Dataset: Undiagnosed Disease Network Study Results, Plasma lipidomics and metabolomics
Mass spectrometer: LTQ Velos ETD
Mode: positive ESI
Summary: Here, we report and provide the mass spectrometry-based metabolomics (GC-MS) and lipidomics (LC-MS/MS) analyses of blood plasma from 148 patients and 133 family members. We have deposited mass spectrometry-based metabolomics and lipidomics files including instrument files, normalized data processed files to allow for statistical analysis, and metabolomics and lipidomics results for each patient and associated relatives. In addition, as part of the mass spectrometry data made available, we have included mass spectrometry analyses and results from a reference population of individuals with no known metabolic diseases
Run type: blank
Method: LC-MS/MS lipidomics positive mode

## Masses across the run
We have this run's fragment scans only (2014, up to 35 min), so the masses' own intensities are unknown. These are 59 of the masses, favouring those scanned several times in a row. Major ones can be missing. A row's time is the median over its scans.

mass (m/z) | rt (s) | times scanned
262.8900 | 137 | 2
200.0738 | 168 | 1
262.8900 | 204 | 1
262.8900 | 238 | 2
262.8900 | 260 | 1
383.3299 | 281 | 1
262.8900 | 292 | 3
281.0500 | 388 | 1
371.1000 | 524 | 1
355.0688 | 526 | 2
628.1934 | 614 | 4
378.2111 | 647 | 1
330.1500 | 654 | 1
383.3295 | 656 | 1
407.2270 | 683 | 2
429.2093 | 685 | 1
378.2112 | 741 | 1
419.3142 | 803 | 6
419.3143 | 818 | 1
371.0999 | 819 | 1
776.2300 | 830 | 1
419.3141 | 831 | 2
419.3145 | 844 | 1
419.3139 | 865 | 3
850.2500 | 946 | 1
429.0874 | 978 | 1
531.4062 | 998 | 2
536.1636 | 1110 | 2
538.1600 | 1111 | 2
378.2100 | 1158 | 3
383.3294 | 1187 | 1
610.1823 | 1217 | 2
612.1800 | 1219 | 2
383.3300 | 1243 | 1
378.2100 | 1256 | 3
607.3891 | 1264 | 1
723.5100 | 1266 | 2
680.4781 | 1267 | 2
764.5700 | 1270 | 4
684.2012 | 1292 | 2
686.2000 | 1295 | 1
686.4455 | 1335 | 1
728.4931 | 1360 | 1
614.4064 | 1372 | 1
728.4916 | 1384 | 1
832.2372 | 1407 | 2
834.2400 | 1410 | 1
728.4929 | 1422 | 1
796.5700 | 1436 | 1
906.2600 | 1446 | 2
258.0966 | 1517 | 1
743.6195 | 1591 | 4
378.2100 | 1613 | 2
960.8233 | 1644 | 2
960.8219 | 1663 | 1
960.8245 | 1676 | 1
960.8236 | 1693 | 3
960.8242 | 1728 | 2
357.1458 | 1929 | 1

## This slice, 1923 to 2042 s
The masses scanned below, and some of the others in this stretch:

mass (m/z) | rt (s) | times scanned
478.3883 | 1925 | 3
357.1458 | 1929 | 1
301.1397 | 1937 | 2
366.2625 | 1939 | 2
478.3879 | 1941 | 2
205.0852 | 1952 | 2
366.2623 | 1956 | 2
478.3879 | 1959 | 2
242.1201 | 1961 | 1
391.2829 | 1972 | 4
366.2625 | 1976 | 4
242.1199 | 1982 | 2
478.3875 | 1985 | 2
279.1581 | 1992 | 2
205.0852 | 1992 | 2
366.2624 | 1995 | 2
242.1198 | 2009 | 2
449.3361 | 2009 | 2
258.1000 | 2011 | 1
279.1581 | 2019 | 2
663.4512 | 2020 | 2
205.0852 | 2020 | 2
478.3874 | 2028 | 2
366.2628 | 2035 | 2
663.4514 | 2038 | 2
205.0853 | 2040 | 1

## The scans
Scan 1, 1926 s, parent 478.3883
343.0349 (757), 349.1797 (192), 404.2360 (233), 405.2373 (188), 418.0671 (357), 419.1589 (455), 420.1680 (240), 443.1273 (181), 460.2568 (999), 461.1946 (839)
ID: Tentative composition C29H52NO4+. This scan alone may not settle the call. Some main peaks are unassigned, so the spectrum may be mixed.

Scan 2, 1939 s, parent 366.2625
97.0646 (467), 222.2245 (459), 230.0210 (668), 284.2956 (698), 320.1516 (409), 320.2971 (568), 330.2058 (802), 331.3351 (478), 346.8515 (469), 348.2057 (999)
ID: Tentative composition C21H36NO4+. This scan alone may not settle the call.

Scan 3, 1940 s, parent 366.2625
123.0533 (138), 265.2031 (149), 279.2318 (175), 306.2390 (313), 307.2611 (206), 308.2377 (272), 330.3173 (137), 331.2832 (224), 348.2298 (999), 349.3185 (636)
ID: Tentative composition C21H36NO4+. (p = 0.54)

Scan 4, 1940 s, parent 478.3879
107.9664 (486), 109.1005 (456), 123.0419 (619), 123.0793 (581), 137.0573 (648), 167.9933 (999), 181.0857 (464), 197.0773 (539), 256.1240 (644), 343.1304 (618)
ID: Tentative composition C29H52NO4+. This scan alone may not settle the call.

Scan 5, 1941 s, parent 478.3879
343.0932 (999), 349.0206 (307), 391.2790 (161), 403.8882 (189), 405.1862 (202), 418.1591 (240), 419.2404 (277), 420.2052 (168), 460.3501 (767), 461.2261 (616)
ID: Tentative composition C29H52NO4+. This scan alone may not settle the call. Some main peaks are unassigned, so the spectrum may be mixed.

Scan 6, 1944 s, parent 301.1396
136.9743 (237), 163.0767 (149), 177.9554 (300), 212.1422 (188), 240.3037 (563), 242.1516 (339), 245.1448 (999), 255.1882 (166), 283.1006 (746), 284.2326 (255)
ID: Tentative composition C16H22NaO4+. This scan alone may not settle the call.

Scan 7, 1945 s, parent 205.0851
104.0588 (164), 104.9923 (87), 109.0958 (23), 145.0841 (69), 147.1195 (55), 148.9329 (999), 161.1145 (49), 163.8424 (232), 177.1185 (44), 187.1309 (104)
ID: Composition C12H13O3+; not identified further. This scan alone may not settle the call. Some main peaks are unassigned, so the spectrum may be mixed.

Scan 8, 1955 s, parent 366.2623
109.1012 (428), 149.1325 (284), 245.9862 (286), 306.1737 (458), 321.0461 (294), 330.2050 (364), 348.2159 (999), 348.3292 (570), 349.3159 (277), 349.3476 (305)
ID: Tentative composition C21H36NO4+. This scan alone may not settle the call.

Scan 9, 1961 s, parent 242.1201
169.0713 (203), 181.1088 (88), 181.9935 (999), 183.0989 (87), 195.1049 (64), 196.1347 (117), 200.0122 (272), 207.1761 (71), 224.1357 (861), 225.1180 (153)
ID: Tentative composition C12H20NO2S+. This scan alone may not settle the call. Some main peaks are unassigned, so the spectrum may be mixed.

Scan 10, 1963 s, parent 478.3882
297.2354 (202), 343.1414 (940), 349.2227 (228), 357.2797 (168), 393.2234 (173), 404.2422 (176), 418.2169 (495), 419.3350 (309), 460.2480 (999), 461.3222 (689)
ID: Tentative composition C29H52NO4+. Some main peaks are unassigned, so the spectrum may be mixed.

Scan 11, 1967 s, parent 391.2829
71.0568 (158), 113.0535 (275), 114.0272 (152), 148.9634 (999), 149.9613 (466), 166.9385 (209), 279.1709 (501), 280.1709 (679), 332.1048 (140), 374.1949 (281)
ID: Tentative composition C24H39O4+. This scan alone may not settle the call. Some main peaks are unassigned, so the spectrum may be mixed.

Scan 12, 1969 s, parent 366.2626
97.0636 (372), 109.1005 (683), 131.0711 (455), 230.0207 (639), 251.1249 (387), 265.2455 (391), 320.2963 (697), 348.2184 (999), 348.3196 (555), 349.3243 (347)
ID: Tentative composition C21H36NO4+. This scan alone may not settle the call.

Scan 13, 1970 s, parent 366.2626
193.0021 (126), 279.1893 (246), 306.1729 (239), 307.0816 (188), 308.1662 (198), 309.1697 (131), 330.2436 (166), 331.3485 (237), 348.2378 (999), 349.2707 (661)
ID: Losses from the precursor: 2 H2O to 330.2436. Tentative composition C21H36NO4+. This scan alone may not settle the call. Some main peaks are unassigned, so the spectrum may be mixed.

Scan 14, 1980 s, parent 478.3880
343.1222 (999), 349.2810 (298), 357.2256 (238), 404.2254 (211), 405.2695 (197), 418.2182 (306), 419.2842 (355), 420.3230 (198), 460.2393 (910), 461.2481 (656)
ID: Tentative composition C29H52NO4+. This scan alone may not settle the call. Some main peaks are unassigned, so the spectrum may be mixed.

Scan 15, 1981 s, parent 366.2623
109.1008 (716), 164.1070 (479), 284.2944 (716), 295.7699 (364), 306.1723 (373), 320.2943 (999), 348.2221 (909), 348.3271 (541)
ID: Tentative composition C21H36NO4+. This scan alone may not settle the call.

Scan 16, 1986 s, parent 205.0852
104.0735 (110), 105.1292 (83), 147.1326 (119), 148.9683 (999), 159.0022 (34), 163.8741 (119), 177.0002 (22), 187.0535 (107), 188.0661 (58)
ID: Tentative composition C12H13O3+. This scan alone may not settle the call. Some main peaks are unassigned, so the spectrum may be mixed.

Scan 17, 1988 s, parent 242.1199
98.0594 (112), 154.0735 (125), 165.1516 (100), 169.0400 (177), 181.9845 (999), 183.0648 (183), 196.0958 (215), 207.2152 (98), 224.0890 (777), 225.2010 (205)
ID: Tentative composition C12H20NO2S+. This scan alone may not settle the call. Some main peaks are unassigned, so the spectrum may be mixed.

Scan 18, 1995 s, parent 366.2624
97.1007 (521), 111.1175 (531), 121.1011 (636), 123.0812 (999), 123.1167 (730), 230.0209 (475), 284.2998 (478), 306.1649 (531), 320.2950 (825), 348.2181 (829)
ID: Fragments: 123.1167 C9H15+, 123.0812 C8H11O+, 121.1011 C9H13+, 111.1175 C8H15+. Tentative composition C21H36NO4+.

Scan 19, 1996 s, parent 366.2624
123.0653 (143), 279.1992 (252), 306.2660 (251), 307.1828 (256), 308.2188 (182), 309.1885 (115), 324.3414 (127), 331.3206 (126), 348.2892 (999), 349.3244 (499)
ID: Tentative composition C21H36NO4+. This scan alone may not settle the call. Some main peaks are unassigned, so the spectrum may be mixed.

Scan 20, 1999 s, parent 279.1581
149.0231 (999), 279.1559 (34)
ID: Ion C16H23O4+, likely [M+H]+ of C16H22O4; structure open. (p = 0.82).
Structure candidates for C16H22O4 [M+H]+, most likely first: Octyl hydrogen phthalate, CCCCCCCCOC(=O)c1ccccc1C(=O)O, p=0.25 | Dibutyl phthalate, CCCCOC(=O)c1ccccc1C(=O)OCCCC, p=0.07 | Diisobutyl phthalate, CC(C)COC(=O)c1ccccc1C(=O)OCC(C)C, p=0.06 | other, p=0.62

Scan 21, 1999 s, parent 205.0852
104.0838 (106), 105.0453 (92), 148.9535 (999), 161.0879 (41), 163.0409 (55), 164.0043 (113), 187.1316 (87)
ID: Tentative composition C12H13O3+. This scan alone may not settle the call. Some main peaks are unassigned, so the spectrum may be mixed.

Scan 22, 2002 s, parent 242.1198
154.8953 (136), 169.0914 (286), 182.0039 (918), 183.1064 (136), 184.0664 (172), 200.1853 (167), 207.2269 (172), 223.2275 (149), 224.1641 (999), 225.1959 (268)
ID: Tentative composition C12H20NO2S+. This scan alone may not settle the call. Some main peaks are unassigned, so the spectrum may be mixed.

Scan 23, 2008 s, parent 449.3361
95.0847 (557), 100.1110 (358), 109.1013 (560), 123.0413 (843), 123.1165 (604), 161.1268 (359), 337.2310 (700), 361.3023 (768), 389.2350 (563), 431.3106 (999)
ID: Tentative composition C26H45N2O4+. This scan alone may not settle the call.

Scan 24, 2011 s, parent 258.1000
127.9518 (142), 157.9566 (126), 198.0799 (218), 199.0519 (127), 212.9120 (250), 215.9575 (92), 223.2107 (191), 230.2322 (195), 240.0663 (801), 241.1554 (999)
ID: Losses from the precursor: C2H4O2 to 198.0799. No confident formula. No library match.

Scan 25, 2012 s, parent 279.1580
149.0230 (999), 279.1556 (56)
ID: Ion C16H23O4+, likely [M+H]+ of C16H22O4; structure open. (p = 0.82). Likely class: Benzene and substituted derivatives.
Structure candidates for C16H22O4 [M+H]+, most likely first: Octyl hydrogen phthalate, CCCCCCCCOC(=O)c1ccccc1C(=O)O, p=0.25 | Diisobutyl phthalate, CC(C)COC(=O)c1ccccc1C(=O)OCC(C)C, p=0.06 | Dibutyl phthalate, CCCCOC(=O)c1ccccc1C(=O)OCCCC, p=0.06 | other, p=0.63

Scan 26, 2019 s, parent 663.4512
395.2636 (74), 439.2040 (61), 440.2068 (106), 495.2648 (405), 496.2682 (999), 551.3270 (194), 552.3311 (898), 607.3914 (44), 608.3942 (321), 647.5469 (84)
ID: [M+H]+ of C42H63O4P, probably Tris(2,4-di-tert-butylphenyl)phosphate, CC(C)(C)c1ccc(OP(=O)(Oc2ccc(C(C)(C)C)cc2C(C)(C)C)Oc2ccc(C(C)(C)C)cc2C(C)(C)C)c(C(C)(C)C)c1.

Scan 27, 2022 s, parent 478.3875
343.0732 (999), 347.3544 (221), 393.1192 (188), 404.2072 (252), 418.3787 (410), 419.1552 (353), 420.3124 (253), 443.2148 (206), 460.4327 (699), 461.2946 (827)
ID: Tentative composition C29H52NO4+. This scan alone may not settle the call. Some main peaks are unassigned, so the spectrum may be mixed.

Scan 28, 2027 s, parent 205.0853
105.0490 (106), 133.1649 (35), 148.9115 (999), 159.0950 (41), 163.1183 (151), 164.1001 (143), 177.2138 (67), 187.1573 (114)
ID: Tentative composition C12H13O3+. This scan alone may not settle the call. Some main peaks are unassigned, so the spectrum may be mixed.

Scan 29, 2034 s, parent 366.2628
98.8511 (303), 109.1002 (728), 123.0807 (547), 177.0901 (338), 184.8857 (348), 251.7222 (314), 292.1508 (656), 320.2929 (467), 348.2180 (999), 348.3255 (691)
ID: Tentative composition C21H36NO4+. This scan alone may not settle the call.

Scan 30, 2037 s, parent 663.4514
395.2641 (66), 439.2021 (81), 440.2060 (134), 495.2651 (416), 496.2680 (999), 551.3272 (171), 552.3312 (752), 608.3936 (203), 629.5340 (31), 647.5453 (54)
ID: Fragment formulas: 551.3272 C34H48O4P+, 495.2651 C30H40O4P+, 439.2021 C26H32O4P+. [M+H]+ of C42H63O4P, probably Tris(2,4-di-tert-butylphenyl)phosphate, CC(C)(C)c1ccc(OP(=O)(Oc2ccc(C(C)(C)C)cc2C(C)(C)C)Oc2ccc(C(C)(C)C)cc2C(C)(C)C)c(C(C)(C)C)c1.

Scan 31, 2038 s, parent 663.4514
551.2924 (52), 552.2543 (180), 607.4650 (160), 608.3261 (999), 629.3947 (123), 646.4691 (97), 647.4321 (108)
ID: Composition C42H64O4P+; not identified further. This scan alone may not settle the call. Some main peaks are unassigned, so the spectrum may be mixed.

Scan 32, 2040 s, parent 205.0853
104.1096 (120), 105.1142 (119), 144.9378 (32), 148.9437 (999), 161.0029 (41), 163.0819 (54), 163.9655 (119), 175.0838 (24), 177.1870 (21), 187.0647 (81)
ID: Tentative composition C12H13O3+. This scan alone may not settle the call. Some main peaks are unassigned, so the spectrum may be mixed.

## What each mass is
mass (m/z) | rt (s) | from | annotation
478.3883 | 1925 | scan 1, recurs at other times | tentatively C29H52NO4+ (the spectrum may be mixed) (perhaps background, or a peak's tail)
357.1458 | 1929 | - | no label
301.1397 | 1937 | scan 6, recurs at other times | tentatively C16H22NaO4+ (perhaps background, or a peak's tail)
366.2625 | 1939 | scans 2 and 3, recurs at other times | tentatively C21H36NO4+ (perhaps background, or a peak's tail)
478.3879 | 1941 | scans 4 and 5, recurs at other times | tentatively C29H52NO4+ (perhaps background, or a peak's tail)
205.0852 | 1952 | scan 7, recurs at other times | probably C12H13O3+ (the spectrum may be mixed) (perhaps background, or a peak's tail)
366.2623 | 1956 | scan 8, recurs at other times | tentatively C21H36NO4+ (perhaps background, or a peak's tail)
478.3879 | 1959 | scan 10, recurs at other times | tentatively C29H52NO4+ (the spectrum may be mixed) (perhaps background, or a peak's tail)
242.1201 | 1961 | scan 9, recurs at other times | tentatively C12H20NO2S+ (the spectrum may be mixed) (perhaps background, or a peak's tail)
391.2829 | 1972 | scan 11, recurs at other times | tentatively C24H39O4+ (the spectrum may be mixed) (perhaps background, or a peak's tail)
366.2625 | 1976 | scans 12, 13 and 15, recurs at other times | tentatively C21H36NO4+ (perhaps background, or a peak's tail)
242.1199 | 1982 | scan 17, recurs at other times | tentatively C12H20NO2S+ (the spectrum may be mixed) (perhaps background, or a peak's tail)
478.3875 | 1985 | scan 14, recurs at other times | tentatively C29H52NO4+ (the spectrum may be mixed) (perhaps background, or a peak's tail)
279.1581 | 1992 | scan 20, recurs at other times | probably C16H22O4 [M+H]+ (perhaps background, or a peak's tail)
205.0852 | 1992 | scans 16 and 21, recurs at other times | tentatively C12H13O3+ (the spectrum may be mixed) (perhaps background, or a peak's tail)
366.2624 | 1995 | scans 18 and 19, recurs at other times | tentatively C21H36NO4+ (perhaps background, or a peak's tail)
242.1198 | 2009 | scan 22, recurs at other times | tentatively C12H20NO2S+ (the spectrum may be mixed) (perhaps background, or a peak's tail)
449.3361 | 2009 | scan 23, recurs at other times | tentatively C26H45N2O4+ (perhaps background, or a peak's tail)
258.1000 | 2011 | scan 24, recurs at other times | no label (perhaps background, or a peak's tail)
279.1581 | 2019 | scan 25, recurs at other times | probably C16H22O4 [M+H]+ (perhaps background, or a peak's tail)
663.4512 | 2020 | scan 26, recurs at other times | likely Tris(2,4-di-tert-butylphenyl)phosphate, C42H63O4P [M+H]+, usually a lab contaminant (perhaps background, or a peak's tail)
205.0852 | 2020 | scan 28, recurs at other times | tentatively C12H13O3+ (the spectrum may be mixed) (perhaps background, or a peak's tail)
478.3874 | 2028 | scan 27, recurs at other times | tentatively C29H52NO4+ (the spectrum may be mixed) (perhaps background, or a peak's tail)
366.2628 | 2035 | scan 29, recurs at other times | tentatively C21H36NO4+ (perhaps background, or a peak's tail)
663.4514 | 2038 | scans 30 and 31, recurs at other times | likely Tris(2,4-di-tert-butylphenyl)phosphate, C42H63O4P [M+H]+, usually a lab contaminant (perhaps background, or a peak's tail)
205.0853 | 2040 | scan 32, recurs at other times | tentatively C12H13O3+ (the spectrum may be mixed) (perhaps background, or a peak's tail)